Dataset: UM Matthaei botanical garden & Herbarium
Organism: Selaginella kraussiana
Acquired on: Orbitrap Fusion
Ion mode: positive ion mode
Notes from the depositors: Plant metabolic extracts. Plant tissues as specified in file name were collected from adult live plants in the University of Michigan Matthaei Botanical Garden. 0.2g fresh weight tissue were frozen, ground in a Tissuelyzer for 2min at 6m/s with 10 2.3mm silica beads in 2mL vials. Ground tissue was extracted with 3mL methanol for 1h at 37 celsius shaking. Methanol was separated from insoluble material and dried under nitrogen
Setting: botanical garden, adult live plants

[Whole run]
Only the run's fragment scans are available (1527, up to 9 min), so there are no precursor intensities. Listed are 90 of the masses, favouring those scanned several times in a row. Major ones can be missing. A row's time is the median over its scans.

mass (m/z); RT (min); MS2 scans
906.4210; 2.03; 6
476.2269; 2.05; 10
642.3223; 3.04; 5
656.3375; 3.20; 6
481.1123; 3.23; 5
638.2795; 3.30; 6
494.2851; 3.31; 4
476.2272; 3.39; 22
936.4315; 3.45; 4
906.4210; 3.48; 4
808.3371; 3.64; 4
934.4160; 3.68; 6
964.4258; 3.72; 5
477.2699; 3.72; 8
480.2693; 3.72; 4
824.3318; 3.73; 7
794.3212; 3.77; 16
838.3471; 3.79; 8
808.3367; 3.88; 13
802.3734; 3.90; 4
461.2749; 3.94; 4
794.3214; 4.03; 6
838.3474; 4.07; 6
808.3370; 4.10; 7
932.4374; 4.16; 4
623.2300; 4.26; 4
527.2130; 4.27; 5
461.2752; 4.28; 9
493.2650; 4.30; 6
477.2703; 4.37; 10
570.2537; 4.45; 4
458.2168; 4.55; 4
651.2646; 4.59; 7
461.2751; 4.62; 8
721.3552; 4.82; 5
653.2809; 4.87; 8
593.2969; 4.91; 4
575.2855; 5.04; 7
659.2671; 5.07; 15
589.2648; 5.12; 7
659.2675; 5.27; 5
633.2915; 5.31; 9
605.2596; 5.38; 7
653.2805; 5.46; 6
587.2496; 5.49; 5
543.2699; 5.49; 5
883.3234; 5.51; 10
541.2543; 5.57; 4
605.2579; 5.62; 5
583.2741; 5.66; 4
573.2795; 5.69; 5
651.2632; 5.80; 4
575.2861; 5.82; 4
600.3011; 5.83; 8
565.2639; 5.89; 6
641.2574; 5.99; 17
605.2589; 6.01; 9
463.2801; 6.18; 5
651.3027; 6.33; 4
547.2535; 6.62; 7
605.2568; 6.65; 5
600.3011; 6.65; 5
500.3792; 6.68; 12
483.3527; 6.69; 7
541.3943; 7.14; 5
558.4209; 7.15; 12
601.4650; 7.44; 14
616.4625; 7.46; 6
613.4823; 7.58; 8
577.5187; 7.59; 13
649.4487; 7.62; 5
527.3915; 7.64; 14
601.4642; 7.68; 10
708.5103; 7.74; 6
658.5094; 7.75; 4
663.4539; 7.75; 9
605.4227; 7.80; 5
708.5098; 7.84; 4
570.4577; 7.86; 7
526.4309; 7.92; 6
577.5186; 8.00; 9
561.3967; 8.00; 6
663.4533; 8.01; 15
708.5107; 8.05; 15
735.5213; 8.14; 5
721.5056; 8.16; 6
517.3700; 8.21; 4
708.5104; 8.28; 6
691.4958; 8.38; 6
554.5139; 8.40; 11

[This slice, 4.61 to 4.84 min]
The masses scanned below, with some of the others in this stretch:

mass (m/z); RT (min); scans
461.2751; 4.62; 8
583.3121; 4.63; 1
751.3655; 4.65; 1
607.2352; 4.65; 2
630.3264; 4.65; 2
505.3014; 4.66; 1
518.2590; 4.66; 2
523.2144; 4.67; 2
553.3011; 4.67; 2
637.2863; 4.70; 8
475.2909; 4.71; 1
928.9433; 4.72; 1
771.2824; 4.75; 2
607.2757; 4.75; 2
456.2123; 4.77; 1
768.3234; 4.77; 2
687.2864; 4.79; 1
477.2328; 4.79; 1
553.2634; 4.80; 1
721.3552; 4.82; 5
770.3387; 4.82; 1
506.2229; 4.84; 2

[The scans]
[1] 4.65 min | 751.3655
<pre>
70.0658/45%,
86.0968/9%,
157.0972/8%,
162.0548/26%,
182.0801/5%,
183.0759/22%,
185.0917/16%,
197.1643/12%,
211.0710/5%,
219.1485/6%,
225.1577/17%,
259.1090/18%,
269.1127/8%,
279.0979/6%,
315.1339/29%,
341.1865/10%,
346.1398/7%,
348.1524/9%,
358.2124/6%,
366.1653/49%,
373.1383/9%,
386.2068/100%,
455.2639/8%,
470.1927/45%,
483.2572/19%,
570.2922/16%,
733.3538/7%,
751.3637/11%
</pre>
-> Fragments with one fitting formula: 86.0968 C5H12N+, 70.0658 C4H8N+. Often a marker: 70.0658 (proline immonium); isomers are possible. Tentative formulas, best first: C37H55N2O14+, score 0.14.

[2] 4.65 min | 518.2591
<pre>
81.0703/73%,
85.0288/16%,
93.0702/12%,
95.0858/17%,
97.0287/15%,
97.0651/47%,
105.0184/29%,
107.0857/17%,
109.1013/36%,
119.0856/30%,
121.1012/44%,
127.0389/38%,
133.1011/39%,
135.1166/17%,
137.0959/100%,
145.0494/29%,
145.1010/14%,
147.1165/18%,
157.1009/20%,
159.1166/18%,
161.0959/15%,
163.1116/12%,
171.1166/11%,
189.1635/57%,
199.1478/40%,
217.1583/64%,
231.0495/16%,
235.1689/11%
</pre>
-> Likely formula C24H36O11 ([M+NH4]+, ion C24H40NO11+).
Peaks: m/z 235.1689 C15H23O2+; m/z 231.0495 C9H11O7+; m/z 217.1583 C15H21O+; m/z 199.1478 C15H19+; m/z 189.1635 C14H21+; m/z 171.1166 C13H15+; m/z 163.1116 C11H15O+; m/z 161.0959 C11H13O+; m/z 159.1166 C12H15+; m/z 157.1009 C12H13+; m/z 147.1165 C11H15+; m/z 145.1010 C11H13+; m/z 145.0494 C6H9O4+; m/z 137.0959 C9H13O+; m/z 135.1166 C10H15+; m/z 133.1011 C10H13+; m/z 127.0389 C6H7O3+; m/z 121.1012 C9H13+; m/z 119.0856 C9H11+; m/z 109.1013 C8H13+; m/z 107.0857 C8H11+; m/z 105.0184 C3H5O4+; m/z 97.0651 C6H9O+; m/z 97.0287 C5H5O2+; m/z 95.0858 C7H11+; m/z 93.0702 C7H9+; m/z 85.0288 C4H5O2+; m/z 81.0703 C6H9+

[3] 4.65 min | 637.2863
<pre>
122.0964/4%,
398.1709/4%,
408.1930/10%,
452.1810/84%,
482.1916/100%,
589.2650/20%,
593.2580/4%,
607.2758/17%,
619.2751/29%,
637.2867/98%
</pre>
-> Mass differences fit H2O to 619.2751, CH2O to 607.2758. Tentative formulas, best first: C33H41N4O9+, score 0.20.

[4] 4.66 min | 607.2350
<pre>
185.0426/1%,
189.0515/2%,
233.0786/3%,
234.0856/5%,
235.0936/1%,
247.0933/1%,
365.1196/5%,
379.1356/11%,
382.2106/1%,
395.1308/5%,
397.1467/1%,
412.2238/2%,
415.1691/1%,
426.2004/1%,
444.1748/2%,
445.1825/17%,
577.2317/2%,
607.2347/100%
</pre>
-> [M+Na]+ of C28H40O13; a weak lead is COc1cc(CCCO)cc(OC)c1OC(CO)Cc1cc(OC)c(OC2OC(CO)C(O)C(O)C2O)c(OC)c1 or something close to it. Likely class: Lignan glycosides.
Peaks: m/z 607.2347 precursor; m/z 445.1825 C22H30NaO8+ (loss of C6H10O5); m/z 397.1467 C17H26NaO9+; m/z 395.1308 C17H24NaO9+; m/z 379.1356 C17H24NaO8+; m/z 365.1196 C16H22NaO8+; m/z 247.0933 C12H16NaO4+; m/z 235.0936 C11H16NaO4+; m/z 234.0856 C11H15NaO4+•; m/z 233.0786 C11H14NaO4+; m/z 189.0515 C9H10NaO3+; m/z 185.0426 C6H10NaO5+

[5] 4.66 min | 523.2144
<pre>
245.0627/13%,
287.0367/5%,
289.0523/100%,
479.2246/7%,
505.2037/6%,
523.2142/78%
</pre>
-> Comes out with scan 2, and together they fit one molecule, C24H36O11, as [M+NH4]+ there and [M+Na]+ here. The ion is then C24H36NaO11+.
Peaks: m/z 523.2142 precursor; m/z 505.2037 C24H34NaO10+ (loss of H2O); m/z 479.2246 C23H36NaO9+ (loss of CO2); m/z 289.0523 C9H14NaO9+; m/z 287.0367 C9H12NaO9+; m/z 245.0627 C8H14NaO7+

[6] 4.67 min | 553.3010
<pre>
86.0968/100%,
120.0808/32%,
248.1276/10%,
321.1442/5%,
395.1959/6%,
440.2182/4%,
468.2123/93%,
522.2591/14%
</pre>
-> Mass differences fit CH5N to 522.2591. Fragments with one fitting formula: 120.0808 C8H10N+, 86.0968 C5H12N+. Often a marker: 120.0808 (phenylalanine immonium), 86.0968 (leucine or isoleucine immonium); isomers are possible.

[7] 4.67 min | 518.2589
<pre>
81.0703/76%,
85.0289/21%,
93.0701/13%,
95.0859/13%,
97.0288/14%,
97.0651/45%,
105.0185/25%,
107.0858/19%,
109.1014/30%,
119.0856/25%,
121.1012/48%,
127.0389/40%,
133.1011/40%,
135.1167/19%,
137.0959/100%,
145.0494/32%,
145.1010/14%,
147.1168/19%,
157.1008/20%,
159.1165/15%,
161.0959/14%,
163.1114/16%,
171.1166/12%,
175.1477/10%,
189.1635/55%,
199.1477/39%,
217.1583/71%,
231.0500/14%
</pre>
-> Likely formula C24H36O11 ([M+NH4]+, ion C24H40NO11+).
Peaks: m/z 231.0500 C9H11O7+; m/z 217.1583 C15H21O+; m/z 199.1477 C15H19+; m/z 189.1635 C14H21+; m/z 175.1477 C13H19+; m/z 171.1166 C13H15+; m/z 163.1114 C11H15O+; m/z 161.0959 C11H13O+; m/z 159.1165 C12H15+; m/z 157.1008 C12H13+; m/z 147.1168 C11H15+; m/z 145.1010 C11H13+; m/z 145.0494 C6H9O4+; m/z 137.0959 C9H13O+; m/z 135.1167 C10H15+; m/z 133.1011 C10H13+; m/z 127.0389 C6H7O3+; m/z 121.1012 C9H13+; m/z 119.0856 C9H11+; m/z 109.1014 C8H13+; m/z 107.0858 C8H11+; m/z 105.0185 C3H5O4+; m/z 97.0651 C6H9O+; m/z 97.0288 C5H5O2+; m/z 95.0859 C7H11+; m/z 93.0701 C7H9+; m/z 85.0289 C4H5O2+; m/z 81.0703 C6H9+

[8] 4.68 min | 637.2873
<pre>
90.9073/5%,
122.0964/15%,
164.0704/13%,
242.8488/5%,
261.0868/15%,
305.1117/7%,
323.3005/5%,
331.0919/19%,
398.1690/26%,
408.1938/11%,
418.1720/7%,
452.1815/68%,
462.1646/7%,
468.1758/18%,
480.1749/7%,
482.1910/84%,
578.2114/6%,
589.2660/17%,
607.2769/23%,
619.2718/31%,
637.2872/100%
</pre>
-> Mass differences fit CH2O to 607.2769. Fragments with one fitting formula: 122.0964 C8H12N+.

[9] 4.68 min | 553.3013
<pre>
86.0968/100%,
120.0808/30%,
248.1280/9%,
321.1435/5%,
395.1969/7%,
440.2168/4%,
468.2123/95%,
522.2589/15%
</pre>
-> Best ion formula, uncertain: C30H41N4O6+. A better scan would help confirm this.
Peaks: m/z 522.2589 C29H36N3O6+ (loss of CH5N); m/z 468.2123 C25H30N3O6+ (loss of C5H11N); m/z 440.2168 C24H30N3O5+ (loss of C6H11NO); m/z 395.1969 C23H27N2O4+ (loss of C7H14N2O2); m/z 321.1435 C16H21N2O5+; m/z 248.1280 C14H18NO3+; m/z 120.0808 C8H10N+; m/z 86.0968 C5H12N+
Ranked candidates for C30H40N4O6 [M+H]+: cyFLLY, CC(C)CC1NC(=O)C(NC(=O)C(N)Cc2ccccc2)C(C(C)C)Oc2ccc(cc2)CC(C(=O)O)NC1=O: 25%; none of these: 75%

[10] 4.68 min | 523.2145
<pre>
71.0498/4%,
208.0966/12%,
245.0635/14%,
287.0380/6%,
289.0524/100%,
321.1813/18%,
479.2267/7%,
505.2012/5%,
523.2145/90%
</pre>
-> Appears at about the same time as scan 2, and together they fit one molecule, C24H36O11, as [M+NH4]+ there and [M+Na]+ here. So this ion is probably C24H36NaO11+.
Peaks: m/z 523.2145 precursor; m/z 479.2267 C23H36NaO9+ (loss of CO2); m/z 321.1813 C20H26NaO2+; m/z 289.0524 C9H14NaO9+; m/z 287.0380 C9H12NaO9+; m/z 245.0635 C8H14NaO7+; m/z 71.0498 C4H7O+

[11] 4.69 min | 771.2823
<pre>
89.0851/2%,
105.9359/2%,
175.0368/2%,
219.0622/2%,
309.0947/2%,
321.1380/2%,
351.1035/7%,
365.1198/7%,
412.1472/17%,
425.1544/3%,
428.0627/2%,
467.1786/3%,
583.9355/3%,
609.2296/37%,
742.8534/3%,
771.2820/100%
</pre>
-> Likely formula C37H48O16 ([M+Na]+, ion C37H48NaO16+).
Peaks: m/z 771.2820 precursor; m/z 609.2296 C31H38NaO11+ (loss of C6H10O5); m/z 467.1786 C19H31O13+; m/z 412.1472 C30H20O2+•; m/z 365.1198 C16H22NaO8+; m/z 351.1035 C24H15O3+; m/z 309.0947 C13H18NaO7+; m/z 219.0622 C10H12NaO4+; m/z 175.0368 C8H8NaO3+
Ranked candidates for C37H48O16 [M+Na]+: COc1cc(C(O)C(CO)Oc2c(OC)cc(C3Oc4c(OC)cc(CCCO)cc4C3CO)cc2OC)ccc1OC1OC(CO)C(O)C(O)C1O (in silico): 13%; COc1cc(CC2COC(c3cc(OC)c(OC(CO)C(O)c4ccc(OC5OC(CO)C(O)C(O)C5O)c(OC)c4)c(OC)c3)C2CO)ccc1O (in silico): 7%; none of these: 80%

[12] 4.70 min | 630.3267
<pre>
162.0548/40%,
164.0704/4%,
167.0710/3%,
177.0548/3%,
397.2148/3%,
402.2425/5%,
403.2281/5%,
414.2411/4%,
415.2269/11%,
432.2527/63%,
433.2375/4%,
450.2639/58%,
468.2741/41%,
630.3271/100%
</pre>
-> Mass differences fit C6H10O5 to 468.2741, C6H12O6 to 450.2639.

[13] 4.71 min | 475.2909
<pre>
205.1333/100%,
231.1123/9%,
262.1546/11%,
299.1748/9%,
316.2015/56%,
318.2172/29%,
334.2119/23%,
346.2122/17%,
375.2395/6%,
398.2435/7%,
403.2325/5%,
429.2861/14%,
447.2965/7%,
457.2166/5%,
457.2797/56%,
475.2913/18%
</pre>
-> [M+H]+ of C25H38N4O5; a weak lead is CCC(C)C1NC(=O)C(NC)Cc2cc(ccc2OC)C=CNC(=O)C(C(C)(O)CC)NC1=O or something close to it.
Peaks: m/z 475.2913 precursor; m/z 457.2797 C25H37N4O4+ (loss of H2O); m/z 447.2965 C24H39N4O4+ (loss of CO); m/z 429.2861 C24H37N4O3+ (loss of CH2O2); m/z 403.2325 C21H31N4O4+ (loss of C4H8O); m/z 398.2435 C23H32N3O3+ (loss of C2H7NO2); m/z 375.2395 C20H31N4O3+ (loss of C5H8O2); m/z 346.2122 C19H28N3O3+ (loss of C6H11NO2); m/z 334.2119 C18H28N3O3+ (loss of C7H11NO2); m/z 318.2172 C18H28N3O2+ (loss of C7H11NO3); m/z 316.2015 C18H26N3O2+ (loss of C7H13NO3); m/z 299.1748 C18H23N2O2+ (loss of C7H16N2O3); m/z 262.1546 C14H20N3O2+; m/z 231.1123 C13H15N2O2+; m/z 205.1333 C12H17N2O+

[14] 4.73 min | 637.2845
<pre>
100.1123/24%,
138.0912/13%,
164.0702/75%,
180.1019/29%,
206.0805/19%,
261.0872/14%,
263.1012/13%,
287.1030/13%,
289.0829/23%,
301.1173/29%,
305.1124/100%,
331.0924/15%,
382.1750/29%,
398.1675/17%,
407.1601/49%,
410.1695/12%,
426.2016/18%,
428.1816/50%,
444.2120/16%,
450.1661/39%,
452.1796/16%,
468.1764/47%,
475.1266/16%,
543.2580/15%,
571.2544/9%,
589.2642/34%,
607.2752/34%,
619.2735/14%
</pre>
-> Best ion formula, uncertain: C32H45O13+. This ion alone may not settle the call. Much of the strong signal is not assigned to this ion.

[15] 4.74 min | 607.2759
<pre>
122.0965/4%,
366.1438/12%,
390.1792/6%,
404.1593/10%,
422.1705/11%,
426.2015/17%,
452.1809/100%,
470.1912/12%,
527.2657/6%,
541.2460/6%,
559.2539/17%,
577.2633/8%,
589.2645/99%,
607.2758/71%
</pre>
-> Likely formula C32H38N4O8 ([M+H]+, ion C32H39N4O8+).
Peaks: m/z 607.2758 precursor; m/z 589.2645 C32H37N4O7+ (loss of H2O); m/z 577.2633 C31H37N4O7+ (loss of CH2O); m/z 559.2539 C31H35N4O6+ (loss of CH4O2); m/z 541.2460 C31H33N4O5+; m/z 470.1912 C24H28N3O7+ (loss of C8H11NO); m/z 452.1809 C24H26N3O6+ (loss of C8H13NO2); m/z 426.2015 C23H28N3O5+ (loss of C9H11NO3); m/z 422.1705 C23H24N3O5+ (loss of C9H15NO3); m/z 404.1593 C23H22N3O4+; m/z 366.1438 C20H20N3O4+; m/z 122.0965 C8H12N+

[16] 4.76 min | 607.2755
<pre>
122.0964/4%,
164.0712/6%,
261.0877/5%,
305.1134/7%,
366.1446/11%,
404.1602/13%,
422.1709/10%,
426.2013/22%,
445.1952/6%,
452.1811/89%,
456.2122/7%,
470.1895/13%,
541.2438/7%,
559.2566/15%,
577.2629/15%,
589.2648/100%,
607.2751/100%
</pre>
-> Likely formula C32H38N4O8 ([M+H]+, ion C32H39N4O8+).
Peaks: m/z 607.2751 precursor; m/z 589.2648 C32H37N4O7+ (loss of H2O); m/z 559.2566 C31H35N4O6+ (loss of CH4O2); m/z 541.2438 C31H33N4O5+; m/z 456.2122 C24H30N3O6+ (loss of C8H9NO2); m/z 452.1811 C24H26N3O6+ (loss of C8H13NO2); m/z 445.1952 C23H29N2O7+ (loss of C9H10N2O); m/z 426.2013 C23H28N3O5+ (loss of C9H11NO3); m/z 422.1709 C23H24N3O5+ (loss of C9H15NO3); m/z 404.1602 C23H22N3O4+; m/z 366.1446 C20H20N3O4+; m/z 305.1134 C15H17N2O5+; m/z 261.0877 C13H13N2O4+; m/z 164.0712 C9H10NO2+; m/z 122.0964 C8H12N+

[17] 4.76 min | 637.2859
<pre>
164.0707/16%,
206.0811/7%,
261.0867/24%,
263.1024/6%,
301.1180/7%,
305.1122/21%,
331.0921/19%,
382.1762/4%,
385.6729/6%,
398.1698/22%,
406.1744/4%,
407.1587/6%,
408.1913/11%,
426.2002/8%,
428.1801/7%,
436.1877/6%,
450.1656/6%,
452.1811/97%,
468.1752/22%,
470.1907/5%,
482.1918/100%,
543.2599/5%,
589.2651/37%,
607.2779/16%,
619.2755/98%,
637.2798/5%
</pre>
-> Mass differences fit H2O to 619.2755, CH2O to 607.2779. Tentative formulas, best first: C33H41N4O9+, score 0.18.

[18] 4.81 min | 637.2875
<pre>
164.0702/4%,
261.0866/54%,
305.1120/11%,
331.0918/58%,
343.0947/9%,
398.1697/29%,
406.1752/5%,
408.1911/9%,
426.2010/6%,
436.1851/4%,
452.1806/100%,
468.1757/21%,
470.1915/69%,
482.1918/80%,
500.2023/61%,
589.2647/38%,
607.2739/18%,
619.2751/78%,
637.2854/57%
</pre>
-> Tentative formulas, best first: C33H41N4O9+, score 0.15.

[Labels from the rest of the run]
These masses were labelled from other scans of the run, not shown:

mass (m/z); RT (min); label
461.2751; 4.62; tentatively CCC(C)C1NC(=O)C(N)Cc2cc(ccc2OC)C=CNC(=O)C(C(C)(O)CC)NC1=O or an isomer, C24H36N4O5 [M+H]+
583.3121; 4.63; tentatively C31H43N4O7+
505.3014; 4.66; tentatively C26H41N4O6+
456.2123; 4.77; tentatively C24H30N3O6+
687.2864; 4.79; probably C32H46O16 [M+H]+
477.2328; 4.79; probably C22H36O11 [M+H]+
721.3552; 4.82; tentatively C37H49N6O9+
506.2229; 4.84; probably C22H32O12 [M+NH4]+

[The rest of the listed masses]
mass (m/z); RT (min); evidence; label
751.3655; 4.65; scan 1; not assigned
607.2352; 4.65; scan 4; tentatively COc1cc(CCCO)cc(OC)c1OC(CO)Cc1cc(OC)c(OC2OC(CO)C(O)C(O)C2O)c(OC)c1 or an isomer, C28H40O13 [M+Na]+
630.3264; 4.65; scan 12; not assigned
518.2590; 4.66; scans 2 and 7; probably C24H36O11 [M+NH4]+
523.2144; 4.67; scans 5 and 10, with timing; probably [M+Na]+ of the molecule that gives 518.2590 (C24H36O11)
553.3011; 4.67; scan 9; tentatively C30H41N4O6+
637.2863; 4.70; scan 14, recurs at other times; tentatively C32H45O13+ (the spectrum may be mixed) (perhaps background, or a peak's tail)
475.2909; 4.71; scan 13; tentatively CCC(C)C1NC(=O)C(NC)Cc2cc(ccc2OC)C=CNC(=O)C(C(C)(O)CC)NC1=O or an isomer, C25H38N4O5 [M+H]+
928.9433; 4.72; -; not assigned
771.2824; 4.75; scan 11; probably C37H48O16 [M+Na]+
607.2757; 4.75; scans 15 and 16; probably C32H38N4O8 [M+H]+
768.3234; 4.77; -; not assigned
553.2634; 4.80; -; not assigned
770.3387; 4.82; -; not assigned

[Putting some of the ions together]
- At 4.66 min, 2 masses probably come from one molecule, C24H36O11: 518.2590 [M+NH4]+ and 523.2144 [M+Na]+.